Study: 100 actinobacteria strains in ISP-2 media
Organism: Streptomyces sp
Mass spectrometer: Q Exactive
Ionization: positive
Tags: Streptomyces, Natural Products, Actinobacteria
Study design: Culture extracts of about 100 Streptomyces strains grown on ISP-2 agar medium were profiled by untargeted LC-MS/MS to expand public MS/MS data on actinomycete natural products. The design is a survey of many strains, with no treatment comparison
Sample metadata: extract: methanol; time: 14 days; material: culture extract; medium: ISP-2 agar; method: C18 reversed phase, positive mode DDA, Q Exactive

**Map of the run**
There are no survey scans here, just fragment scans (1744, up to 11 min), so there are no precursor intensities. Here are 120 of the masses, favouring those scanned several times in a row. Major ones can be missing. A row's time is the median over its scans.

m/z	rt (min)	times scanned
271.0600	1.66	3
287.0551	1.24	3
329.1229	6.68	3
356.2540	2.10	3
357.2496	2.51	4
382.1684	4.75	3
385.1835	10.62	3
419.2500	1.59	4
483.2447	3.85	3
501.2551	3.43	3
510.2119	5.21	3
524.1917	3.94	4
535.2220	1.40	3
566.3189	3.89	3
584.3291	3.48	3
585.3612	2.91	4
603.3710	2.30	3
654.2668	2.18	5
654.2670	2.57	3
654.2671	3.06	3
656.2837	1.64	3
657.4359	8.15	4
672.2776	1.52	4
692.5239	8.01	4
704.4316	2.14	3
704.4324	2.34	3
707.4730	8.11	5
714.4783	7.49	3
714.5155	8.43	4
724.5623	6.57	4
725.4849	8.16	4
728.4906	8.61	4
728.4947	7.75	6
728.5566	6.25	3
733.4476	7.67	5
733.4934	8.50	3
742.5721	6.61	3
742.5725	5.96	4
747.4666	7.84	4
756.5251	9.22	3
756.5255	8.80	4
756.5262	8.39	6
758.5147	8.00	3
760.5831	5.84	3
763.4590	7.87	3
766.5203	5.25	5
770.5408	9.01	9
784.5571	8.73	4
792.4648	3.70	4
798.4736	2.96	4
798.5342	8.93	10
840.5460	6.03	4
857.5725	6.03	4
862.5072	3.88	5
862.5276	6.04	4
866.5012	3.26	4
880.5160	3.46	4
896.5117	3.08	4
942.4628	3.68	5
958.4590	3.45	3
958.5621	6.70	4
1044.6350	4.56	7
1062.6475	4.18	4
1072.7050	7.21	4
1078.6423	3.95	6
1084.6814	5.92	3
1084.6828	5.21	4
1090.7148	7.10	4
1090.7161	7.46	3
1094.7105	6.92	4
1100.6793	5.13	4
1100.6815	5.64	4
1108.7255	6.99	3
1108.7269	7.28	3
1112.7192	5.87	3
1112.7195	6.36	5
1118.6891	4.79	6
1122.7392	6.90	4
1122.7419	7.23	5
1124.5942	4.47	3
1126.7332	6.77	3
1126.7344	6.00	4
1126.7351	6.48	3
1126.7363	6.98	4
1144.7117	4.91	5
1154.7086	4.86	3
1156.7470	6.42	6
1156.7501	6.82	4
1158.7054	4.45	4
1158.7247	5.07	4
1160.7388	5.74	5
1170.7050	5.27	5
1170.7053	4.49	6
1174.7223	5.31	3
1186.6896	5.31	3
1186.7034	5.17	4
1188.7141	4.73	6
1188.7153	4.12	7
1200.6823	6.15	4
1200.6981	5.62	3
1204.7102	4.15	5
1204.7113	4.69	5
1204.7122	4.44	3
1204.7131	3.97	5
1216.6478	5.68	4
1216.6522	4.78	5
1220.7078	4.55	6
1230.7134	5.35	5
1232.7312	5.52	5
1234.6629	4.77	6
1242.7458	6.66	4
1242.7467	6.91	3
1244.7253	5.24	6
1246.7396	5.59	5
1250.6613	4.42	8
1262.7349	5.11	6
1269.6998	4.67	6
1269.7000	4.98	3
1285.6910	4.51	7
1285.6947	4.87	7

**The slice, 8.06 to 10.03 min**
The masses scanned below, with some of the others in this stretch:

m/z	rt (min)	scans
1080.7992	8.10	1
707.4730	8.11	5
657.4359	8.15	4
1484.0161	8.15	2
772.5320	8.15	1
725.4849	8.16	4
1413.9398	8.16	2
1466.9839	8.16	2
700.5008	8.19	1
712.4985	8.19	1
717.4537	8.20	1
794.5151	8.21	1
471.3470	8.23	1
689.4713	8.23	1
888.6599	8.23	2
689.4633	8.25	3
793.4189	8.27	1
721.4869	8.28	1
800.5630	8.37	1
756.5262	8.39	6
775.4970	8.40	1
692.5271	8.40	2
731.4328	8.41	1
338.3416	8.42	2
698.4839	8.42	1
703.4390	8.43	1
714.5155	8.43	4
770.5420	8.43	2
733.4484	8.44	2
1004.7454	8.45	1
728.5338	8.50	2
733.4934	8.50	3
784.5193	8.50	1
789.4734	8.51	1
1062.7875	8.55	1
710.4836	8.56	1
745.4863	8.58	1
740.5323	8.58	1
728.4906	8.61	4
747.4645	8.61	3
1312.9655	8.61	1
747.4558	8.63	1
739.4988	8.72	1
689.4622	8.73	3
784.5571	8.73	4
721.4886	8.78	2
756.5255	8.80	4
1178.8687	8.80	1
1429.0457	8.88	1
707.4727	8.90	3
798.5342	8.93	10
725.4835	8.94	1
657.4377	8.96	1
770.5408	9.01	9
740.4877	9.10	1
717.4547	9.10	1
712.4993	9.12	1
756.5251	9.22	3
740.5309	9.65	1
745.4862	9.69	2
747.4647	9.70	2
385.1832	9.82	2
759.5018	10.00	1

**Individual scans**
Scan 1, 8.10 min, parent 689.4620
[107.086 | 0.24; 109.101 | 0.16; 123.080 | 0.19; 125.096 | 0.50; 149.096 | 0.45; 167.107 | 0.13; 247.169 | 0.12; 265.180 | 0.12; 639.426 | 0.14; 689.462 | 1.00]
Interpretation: Best ion formula, uncertain: C40H65O9+. (p = 0.88).
Possible structures (probability): Nigericin, COC1CC(CC2CCC(C)C(C(C)C(=O)O)O2)OC2(OC(C)(C3CCC(C)(C4OC(C5OC(O)(CO)C(C)CC5C)CC4C)O3)CC2C)C1C as [M+H-2H2O]+ 0.20; COC1CC(CC2CCC(C)C(C(C)C(=O)O)O2)OC2(OC(C)(C3CCC(C)(C4OC(C5OC(C=O)C(C)CC5C)CC4C)O3)CC2C)C1C as [M+H-H2O]+ 0.07; Abierixin, COC1CC(CC(O)CCC(C)C=C(C)C(=O)O)OC2(OC(C)(C3CCC(C)(C4OC(C5OC(O)(CO)C(C)CC5C)CC4C)O3)CC2C)C1C as [M+H-2H2O]+ 0.06; something else 0.67

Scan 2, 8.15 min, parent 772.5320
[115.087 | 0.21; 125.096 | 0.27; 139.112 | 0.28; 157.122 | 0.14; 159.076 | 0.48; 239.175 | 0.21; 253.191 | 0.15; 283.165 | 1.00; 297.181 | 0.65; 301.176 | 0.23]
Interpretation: Fragments with one fitting formula: 159.076 C6H11N2O3+, 157.122 C9H17O2+, 139.112 C9H15O+, 125.096 C8H13O+, 115.087 C5H11N2O+.

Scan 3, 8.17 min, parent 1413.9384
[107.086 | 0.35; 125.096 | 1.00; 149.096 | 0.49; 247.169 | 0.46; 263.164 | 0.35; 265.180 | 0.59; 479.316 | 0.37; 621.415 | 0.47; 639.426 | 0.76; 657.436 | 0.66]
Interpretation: Fragments with one fitting formula: 149.096 C10H13O+, 125.096 C8H13O+, 107.086 C8H11+.

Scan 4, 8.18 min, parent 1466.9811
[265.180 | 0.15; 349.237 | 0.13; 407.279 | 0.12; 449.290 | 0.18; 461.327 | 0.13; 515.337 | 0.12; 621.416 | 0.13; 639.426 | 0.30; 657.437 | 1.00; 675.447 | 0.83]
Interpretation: Ion formula C80H140NO22+; adduct and structure open. This ion alone may not settle the call. Some main peaks are unassigned, so the spectrum may be mixed.

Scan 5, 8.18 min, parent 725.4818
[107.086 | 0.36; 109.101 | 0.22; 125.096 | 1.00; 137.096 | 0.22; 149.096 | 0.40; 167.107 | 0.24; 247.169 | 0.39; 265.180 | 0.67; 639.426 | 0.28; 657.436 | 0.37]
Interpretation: [M+H]+ of C40H68O11; a weak lead is Nigericin, COC1CC(CC2CCC(C)C(C(C)C(=O)O)O2)OC2(OC(C)(C3CCC(C)(C4OC(C5OC(O)(CO)C(C)CC5C)CC4C)O3)CC2C)C1C or something close to it. (p = 0.69).
Possible structures for C40H68O11 [M+H]+ (probability): Nigericin, COC1CC(CC2CCC(C)C(C(C)C(=O)O)O2)OC2(OC(C)(C3CCC(C)(C4OC(C5OC(O)(CO)C(C)CC5C)CC4C)O3)CC2C)C1C 0.19; Abierixin, COC1CC(CC(O)CCC(C)C=C(C)C(=O)O)OC2(OC(C)(C3CCC(C)(C4OC(C5OC(O)(CO)C(C)CC5C)CC4C)O3)CC2C)C1C 0.13; CC1CC(C)C(O)(CO)OC1C1CC(C)C(C2(C)CCC(C3(C)CC(C)C4(OC(CC5CCC(C)C(C(C)C(=O)O)O5)CC(CO)C4C)O3)O2)O1 0.04; something else 0.64

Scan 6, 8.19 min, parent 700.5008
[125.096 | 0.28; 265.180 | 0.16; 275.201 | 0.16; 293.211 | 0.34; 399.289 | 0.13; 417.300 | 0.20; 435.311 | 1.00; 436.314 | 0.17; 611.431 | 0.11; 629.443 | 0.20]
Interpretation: Likely formula C38H66O10 ([M+NH4]+, ion C38H70NO10+). (p = 0.98)

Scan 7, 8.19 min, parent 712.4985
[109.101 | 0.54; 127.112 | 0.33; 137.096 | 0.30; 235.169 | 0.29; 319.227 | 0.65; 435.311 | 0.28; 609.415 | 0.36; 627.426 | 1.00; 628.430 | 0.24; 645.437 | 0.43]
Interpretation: [M+NH4]+ of C39H66O10; a weak lead is COC1CC(CC2CCC(C)C(C(C)C(=O)O)O2)OC2(OC(C)(C3CCC(C)(C4OC(C5OC(O)C(C)CC5C)CC4C)O3)CC2C)C1C or something close to it. (p = 0.51)

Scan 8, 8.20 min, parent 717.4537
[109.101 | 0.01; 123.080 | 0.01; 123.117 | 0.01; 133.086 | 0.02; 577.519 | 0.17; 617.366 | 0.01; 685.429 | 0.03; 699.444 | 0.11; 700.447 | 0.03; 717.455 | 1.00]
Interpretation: Comes out with scan 7, and together they fit one molecule, C39H66O10, as [M+NH4]+ there and [M+Na]+ here. So this ion is probably C39H66NaO10+.

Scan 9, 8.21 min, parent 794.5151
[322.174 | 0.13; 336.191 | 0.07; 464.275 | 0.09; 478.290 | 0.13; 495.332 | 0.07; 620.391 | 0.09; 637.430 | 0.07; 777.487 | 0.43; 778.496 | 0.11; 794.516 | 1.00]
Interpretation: Mass differences fit NH3 to 777.487.

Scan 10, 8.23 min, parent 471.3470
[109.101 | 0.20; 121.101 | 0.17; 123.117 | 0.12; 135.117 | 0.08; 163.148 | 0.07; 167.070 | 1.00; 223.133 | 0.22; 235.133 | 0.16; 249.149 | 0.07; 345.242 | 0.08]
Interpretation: Ion formula C30H47O4+; adduct and structure open. (p = 1.00)

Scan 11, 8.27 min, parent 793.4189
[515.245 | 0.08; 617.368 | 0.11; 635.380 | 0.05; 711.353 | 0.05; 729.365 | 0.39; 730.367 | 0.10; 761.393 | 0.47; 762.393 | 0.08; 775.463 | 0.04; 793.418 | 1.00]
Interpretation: Mass differences fit CH4O to 761.393.

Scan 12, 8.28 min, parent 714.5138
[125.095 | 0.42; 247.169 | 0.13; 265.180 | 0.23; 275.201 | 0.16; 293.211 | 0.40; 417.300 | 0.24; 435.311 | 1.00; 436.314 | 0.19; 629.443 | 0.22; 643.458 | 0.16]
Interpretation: Likely formula C39H68O10 ([M+NH4]+, ion C39H72NO10+). (p = 0.92)

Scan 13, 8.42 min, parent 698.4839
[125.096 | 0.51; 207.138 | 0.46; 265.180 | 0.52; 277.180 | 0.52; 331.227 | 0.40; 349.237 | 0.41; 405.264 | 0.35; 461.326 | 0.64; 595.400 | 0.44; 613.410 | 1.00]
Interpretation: Likely formula C38H64O10 ([M+NH4]+, ion C38H68NO10+). (p = 0.98)

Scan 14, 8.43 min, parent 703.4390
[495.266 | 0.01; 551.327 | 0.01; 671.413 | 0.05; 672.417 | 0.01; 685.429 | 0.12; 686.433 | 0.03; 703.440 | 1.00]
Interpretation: Comes out with scan 13, and the two masses fit one molecule, C38H64O10, as [M+NH4]+ there and [M+Na]+ here. So this ion is probably C38H64NaO10+.

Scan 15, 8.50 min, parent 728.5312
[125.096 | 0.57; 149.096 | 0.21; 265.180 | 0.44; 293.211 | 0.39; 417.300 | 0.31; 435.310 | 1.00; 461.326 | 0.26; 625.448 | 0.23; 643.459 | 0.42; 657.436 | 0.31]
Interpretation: Likely formula C40H70O10 ([M+NH4]+, ion C40H74NO10+). (p = 0.97).
Possible structures for C40H70O10 [M+NH4]+ (probability): COC1CC(CC2CCC(C)C(C(C)CO)O2)OC2(OC(C)(C3CCC(C)(C4OC(C5OC(O)(CO)C(C)CC5C)CC4C)O3)CC2C)C1C 0.17; COC1CC(CC2CCC(C)C(C(C)C(=O)O)O2)OC2(OC(C)(C3CCC(C)(C4OC(C(O)C(C)CC(C)C(C)O)CC4C)O3)CC2C)C1C 0.05; something else 0.78

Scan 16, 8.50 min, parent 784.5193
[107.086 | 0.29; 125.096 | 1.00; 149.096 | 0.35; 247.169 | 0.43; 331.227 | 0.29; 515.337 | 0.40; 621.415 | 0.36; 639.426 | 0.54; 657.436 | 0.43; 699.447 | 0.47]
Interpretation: [M+NH4]+ of C42H70O12; a weak lead is COC1CC(CC2CCC(C)C(C(C)C(=O)O)O2)OC2(OC(C)(C3CCC(C)(C4OC(C5OC(O)(COC(C)=O)C(C)CC5C)CC4C)O3)CC2C)C1C or something close to it. (p = 0.51).
Possible structures for C42H70O12 [M+NH4]+ (probability): COC1CC(CC2CCC(C)C(C(C)C(=O)O)O2)OC2(OC(C)(C3CCC(C)(C4OC(C5OC(O)(COC(C)=O)C(C)CC5C)CC4C)O3)CC2C)C1C 0.15; something else 0.85

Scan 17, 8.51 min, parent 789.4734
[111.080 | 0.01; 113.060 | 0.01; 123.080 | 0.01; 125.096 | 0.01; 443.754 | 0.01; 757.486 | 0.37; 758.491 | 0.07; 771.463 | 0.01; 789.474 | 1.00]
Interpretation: Elutes with scan 16, and the two masses fit one molecule, C42H70O12, as [M+NH4]+ there and [M+Na]+ here. The ion is then C42H70NaO12+.

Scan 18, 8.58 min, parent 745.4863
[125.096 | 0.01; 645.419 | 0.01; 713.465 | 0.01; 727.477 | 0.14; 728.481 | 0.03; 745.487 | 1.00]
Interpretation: Mass differences fit H2O to 727.477. Likely formula C41H70O10 ([M+Na]+, ion C41H70NaO10+). (p = 0.72).
Possible structures for C41H70O10 [M+Na]+ (probability): Leptolyngbyolide C, COC1CC(C)OC(CCC(C)C(O)C(C)C2OC(=O)C=CC(C)=CCC(O)CC3C=CCC(CC(OC)C(C)C(OC)CC(OC)C2C)O3)C1 0.29; COC1CC(C)OC(CCCC(C)C(O)C(C)C2OC(=O)C=CC(C)=CCC(O)CC3C=CCC(CC(OC)C(C)C(OC)CC(O)C2C)O3)C1 (in silico) 0.04; COC1CC(C)OC(CCC(C)C(O)C(C)C2OC(=O)C=CC(C)=CCCCC3C=CCC(CC(OC)C(CO)C(OC)CC(OC)C2C)O3)C1 (in silico) 0.03; something else 0.64

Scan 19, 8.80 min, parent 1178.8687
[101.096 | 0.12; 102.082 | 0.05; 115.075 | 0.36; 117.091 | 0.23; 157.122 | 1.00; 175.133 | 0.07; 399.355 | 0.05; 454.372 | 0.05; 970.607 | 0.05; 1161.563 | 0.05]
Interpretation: Fragments with one fitting formula: 157.122 C9H17O2+, 117.091 C6H13O2+, 115.075 C6H11O2+, 101.096 C6H13O+.

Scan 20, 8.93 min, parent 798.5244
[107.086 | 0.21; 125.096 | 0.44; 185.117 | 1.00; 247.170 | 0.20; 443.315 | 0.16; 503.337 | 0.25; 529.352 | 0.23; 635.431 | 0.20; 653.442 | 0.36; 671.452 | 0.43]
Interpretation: Fragments with one fitting formula: 125.096 C8H13O+, 107.086 C8H11+.

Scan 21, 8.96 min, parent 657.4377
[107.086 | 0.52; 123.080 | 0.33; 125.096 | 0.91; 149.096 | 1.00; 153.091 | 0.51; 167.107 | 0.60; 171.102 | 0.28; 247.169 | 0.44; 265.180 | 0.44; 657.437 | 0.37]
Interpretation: Likely formula C39H60O8 ([M+H]+, ion C39H61O8+). (p = 0.77).
Possible structures for C39H60O8 [M+H]+ (probability): C=CC=CCCC1OC2CCC3(C)OC4C(O)CC5(C)OC(CCC=C(C)C(C)=CC=O)C(C)CC5OC4CC3OC2CCC1(C)O 0.23; C=CC=CCCC1CC(C)(O)CC2OC3CC4OC5CC(C)C(CCC=C(C)C(C)=CC=O)OC5(C)CC(O)C4OC3(C)CCC2O1 0.07; something else 0.70

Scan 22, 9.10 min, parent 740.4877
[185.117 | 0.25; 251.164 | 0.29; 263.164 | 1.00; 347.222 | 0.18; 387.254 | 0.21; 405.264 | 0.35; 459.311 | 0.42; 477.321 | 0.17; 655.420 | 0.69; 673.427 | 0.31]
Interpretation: Unknown.

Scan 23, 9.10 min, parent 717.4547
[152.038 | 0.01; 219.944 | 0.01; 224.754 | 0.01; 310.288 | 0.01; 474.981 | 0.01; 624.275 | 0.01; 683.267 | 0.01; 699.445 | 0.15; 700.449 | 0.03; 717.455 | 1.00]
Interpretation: Likely formula C39H66O10 ([M+Na]+, ion C39H66NaO10+). This ion alone may not settle the call. (p = 0.93)

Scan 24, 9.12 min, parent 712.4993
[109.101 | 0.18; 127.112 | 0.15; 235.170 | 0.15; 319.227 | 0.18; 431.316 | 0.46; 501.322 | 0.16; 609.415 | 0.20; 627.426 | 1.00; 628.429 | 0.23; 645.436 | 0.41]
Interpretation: Appears at about the same time as scan 23, and together they fit one molecule, C39H66O10, as [M+Na]+ there and [M+NH4]+ here. [M+NH4]+ of C39H66O10; a weak lead is COC1CC(CC2CCC(C)C(C(C)C(=O)O)O2)OC2(OC(C)(C3CCC(C)(C4OC(C5OC(O)C(C)CC5C)CC4C)O3)CC2C)C1C or something close to it. (p = 0.51)

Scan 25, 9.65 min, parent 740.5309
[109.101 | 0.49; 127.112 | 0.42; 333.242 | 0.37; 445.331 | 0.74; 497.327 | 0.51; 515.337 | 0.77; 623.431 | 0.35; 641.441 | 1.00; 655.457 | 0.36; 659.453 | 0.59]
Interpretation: Likely formula C41H70O10 ([M+NH4]+, ion C41H74NO10+). (p = 0.97)

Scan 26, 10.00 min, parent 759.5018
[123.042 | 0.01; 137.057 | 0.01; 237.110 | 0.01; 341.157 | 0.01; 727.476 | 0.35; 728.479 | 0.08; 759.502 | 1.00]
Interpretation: Ion formula C42H72NaO10+; adduct and structure open. (p = 0.97) Likely class: Macrolides and analogues.

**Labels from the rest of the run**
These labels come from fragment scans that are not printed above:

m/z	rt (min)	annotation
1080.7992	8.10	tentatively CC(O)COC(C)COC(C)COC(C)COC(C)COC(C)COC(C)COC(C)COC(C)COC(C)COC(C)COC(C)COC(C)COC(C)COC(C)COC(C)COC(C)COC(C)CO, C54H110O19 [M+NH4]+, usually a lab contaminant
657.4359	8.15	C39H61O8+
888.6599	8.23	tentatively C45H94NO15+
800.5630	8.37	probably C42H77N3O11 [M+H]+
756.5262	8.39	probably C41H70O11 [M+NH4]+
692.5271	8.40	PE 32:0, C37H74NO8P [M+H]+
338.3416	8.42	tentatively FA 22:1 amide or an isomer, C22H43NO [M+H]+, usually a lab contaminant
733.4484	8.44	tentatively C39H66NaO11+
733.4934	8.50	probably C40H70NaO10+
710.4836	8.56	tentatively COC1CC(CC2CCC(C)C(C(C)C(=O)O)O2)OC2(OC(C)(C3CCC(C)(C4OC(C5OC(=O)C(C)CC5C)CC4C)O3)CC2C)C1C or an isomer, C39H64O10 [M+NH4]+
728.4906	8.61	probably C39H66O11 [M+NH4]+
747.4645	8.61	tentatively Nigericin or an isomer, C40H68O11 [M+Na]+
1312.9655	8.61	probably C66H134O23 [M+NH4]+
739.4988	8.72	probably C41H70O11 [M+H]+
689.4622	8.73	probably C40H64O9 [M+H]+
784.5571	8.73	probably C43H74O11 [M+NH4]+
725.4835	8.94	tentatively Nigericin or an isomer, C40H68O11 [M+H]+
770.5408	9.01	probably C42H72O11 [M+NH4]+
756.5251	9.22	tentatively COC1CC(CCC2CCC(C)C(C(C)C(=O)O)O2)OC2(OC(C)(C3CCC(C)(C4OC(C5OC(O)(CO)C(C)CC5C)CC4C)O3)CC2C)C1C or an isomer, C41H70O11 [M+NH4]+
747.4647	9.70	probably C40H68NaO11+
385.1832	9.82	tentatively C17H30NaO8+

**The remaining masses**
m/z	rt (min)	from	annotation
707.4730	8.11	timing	probably [M+H-H2O]+ of the molecule that gives 725.4849 (tentatively Nigericin or an isomer)
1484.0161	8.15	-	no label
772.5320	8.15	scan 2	no label
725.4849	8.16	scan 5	tentatively Nigericin or an isomer, C40H68O11 [M+H]+
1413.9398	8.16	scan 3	no label
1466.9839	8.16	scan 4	probably C80H140NO22+ (the spectrum may be mixed)
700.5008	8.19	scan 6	probably C38H66O10 [M+NH4]+
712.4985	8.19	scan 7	tentatively COC1CC(CC2CCC(C)C(C(C)C(=O)O)O2)OC2(OC(C)(C3CCC(C)(C4OC(C5OC(O)C(C)CC5C)CC4C)O3)CC2C)C1C or an isomer, C39H66O10 [M+NH4]+
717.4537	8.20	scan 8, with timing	probably [M+Na]+ of the molecule that gives 712.4985 (C39H66O10)
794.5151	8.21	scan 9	no label
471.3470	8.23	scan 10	C30H47O4+
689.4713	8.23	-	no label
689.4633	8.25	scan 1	tentatively C40H65O9+
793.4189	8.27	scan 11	no label
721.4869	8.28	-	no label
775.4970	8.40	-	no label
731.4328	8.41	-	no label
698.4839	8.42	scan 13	probably C38H64O10 [M+NH4]+
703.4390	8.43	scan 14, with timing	probably [M+Na]+ of the molecule that gives 698.4839 (C38H64O10)
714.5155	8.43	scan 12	probably C39H68O10 [M+NH4]+
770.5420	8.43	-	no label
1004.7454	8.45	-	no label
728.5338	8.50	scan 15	probably C40H70O10 [M+NH4]+
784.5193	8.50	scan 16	tentatively COC1CC(CC2CCC(C)C(C(C)C(=O)O)O2)OC2(OC(C)(C3CCC(C)(C4OC(C5OC(O)(COC(C)=O)C(C)CC5C)CC4C)O3)CC2C)C1C or an isomer, C42H70O12 [M+NH4]+
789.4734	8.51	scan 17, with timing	probably [M+Na]+ of the molecule that gives 784.5193 (C42H70O12)
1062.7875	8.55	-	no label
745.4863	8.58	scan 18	probably C41H70O10 [M+Na]+
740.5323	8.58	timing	probably [M+NH4]+ of the molecule that gives 745.4863 (C41H70O10)
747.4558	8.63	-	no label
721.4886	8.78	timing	probably [M+H-H2O]+ of the molecule that gives 739.4988 (C41H70O11)
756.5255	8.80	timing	probably [M+NH4]+ of the molecule that gives 739.4988 (C41H70O11)
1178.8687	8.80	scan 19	no label
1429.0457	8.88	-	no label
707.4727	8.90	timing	probably [M+H-H2O]+ of the molecule that gives 725.4835 (tentatively Nigericin or an isomer)
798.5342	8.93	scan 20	no label
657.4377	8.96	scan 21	probably C39H60O8 [M+H]+
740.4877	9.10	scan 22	no label
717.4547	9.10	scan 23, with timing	probably [M+Na]+ of the molecule that gives 712.4993 (C39H66O10)
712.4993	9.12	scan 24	tentatively COC1CC(CC2CCC(C)C(C(C)C(=O)O)O2)OC2(OC(C)(C3CCC(C)(C4OC(C5OC(O)C(C)CC5C)CC4C)O3)CC2C)C1C or an isomer, C39H66O10 [M+NH4]+
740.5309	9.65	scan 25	probably C41H70O10 [M+NH4]+
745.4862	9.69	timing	probably [M+Na]+ of the molecule that gives 740.5309 (C41H70O10)
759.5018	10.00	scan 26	C42H72NaO10+

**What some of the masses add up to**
- At 8.16 min, 2 masses probably come from one molecule, tentatively Nigericin or an isomer (C40H68O11): 725.4849 [M+H]+ and 707.4730 [M+H-H2O]+.
- At 8.19 min, 2 masses probably come from one molecule, tentatively COC1CC(CC2CCC(C)C(C(C)C(=O)O)O2)OC2(OC(C)(C3CCC(C)(C4OC(C5OC(O)C(C)CC5C)CC4C)O3)CC2C)C1C or an isomer (C39H66O10): 712.4985 [M+NH4]+ and 717.4537 [M+Na]+.
- At 8.42 min, 2 masses probably come from one molecule, C38H64O10: 698.4839 [M+NH4]+ and 703.4390 [M+Na]+.
- At 8.50 min, 2 masses probably come from one molecule, tentatively COC1CC(CC2CCC(C)C(C(C)C(=O)O)O2)OC2(OC(C)(C3CCC(C)(C4OC(C5OC(O)(COC(C)=O)C(C)CC5C)CC4C)O3)CC2C)C1C or an isomer (C42H70O12): 784.5193 [M+NH4]+ and 789.4734 [M+Na]+.
- At 8.58 min, 2 masses probably come from one molecule, C41H70O10: 745.4863 [M+Na]+ and 740.5323 [M+NH4]+.
- At 8.72 min, 3 masses probably come from one molecule, C41H70O11: 739.4988 [M+H]+, 756.5255 [M+NH4]+ and 721.4886 [M+H-H2O]+.
- At 8.94 min, 2 masses probably come from one molecule, tentatively Nigericin or an isomer (C40H68O11): 725.4835 [M+H]+ and 707.4727 [M+H-H2O]+.
- At 9.12 min, 2 masses probably come from one molecule, tentatively COC1CC(CC2CCC(C)C(C(C)C(=O)O)O2)OC2(OC(C)(C3CCC(C)(C4OC(C5OC(O)C(C)CC5C)CC4C)O3)CC2C)C1C or an isomer (C39H66O10): 712.4993 [M+NH4]+ and 717.4547 [M+Na]+.
- At 9.65 min, 2 masses probably come from one molecule, C41H70O10: 740.5309 [M+NH4]+ and 745.4862 [M+Na]+.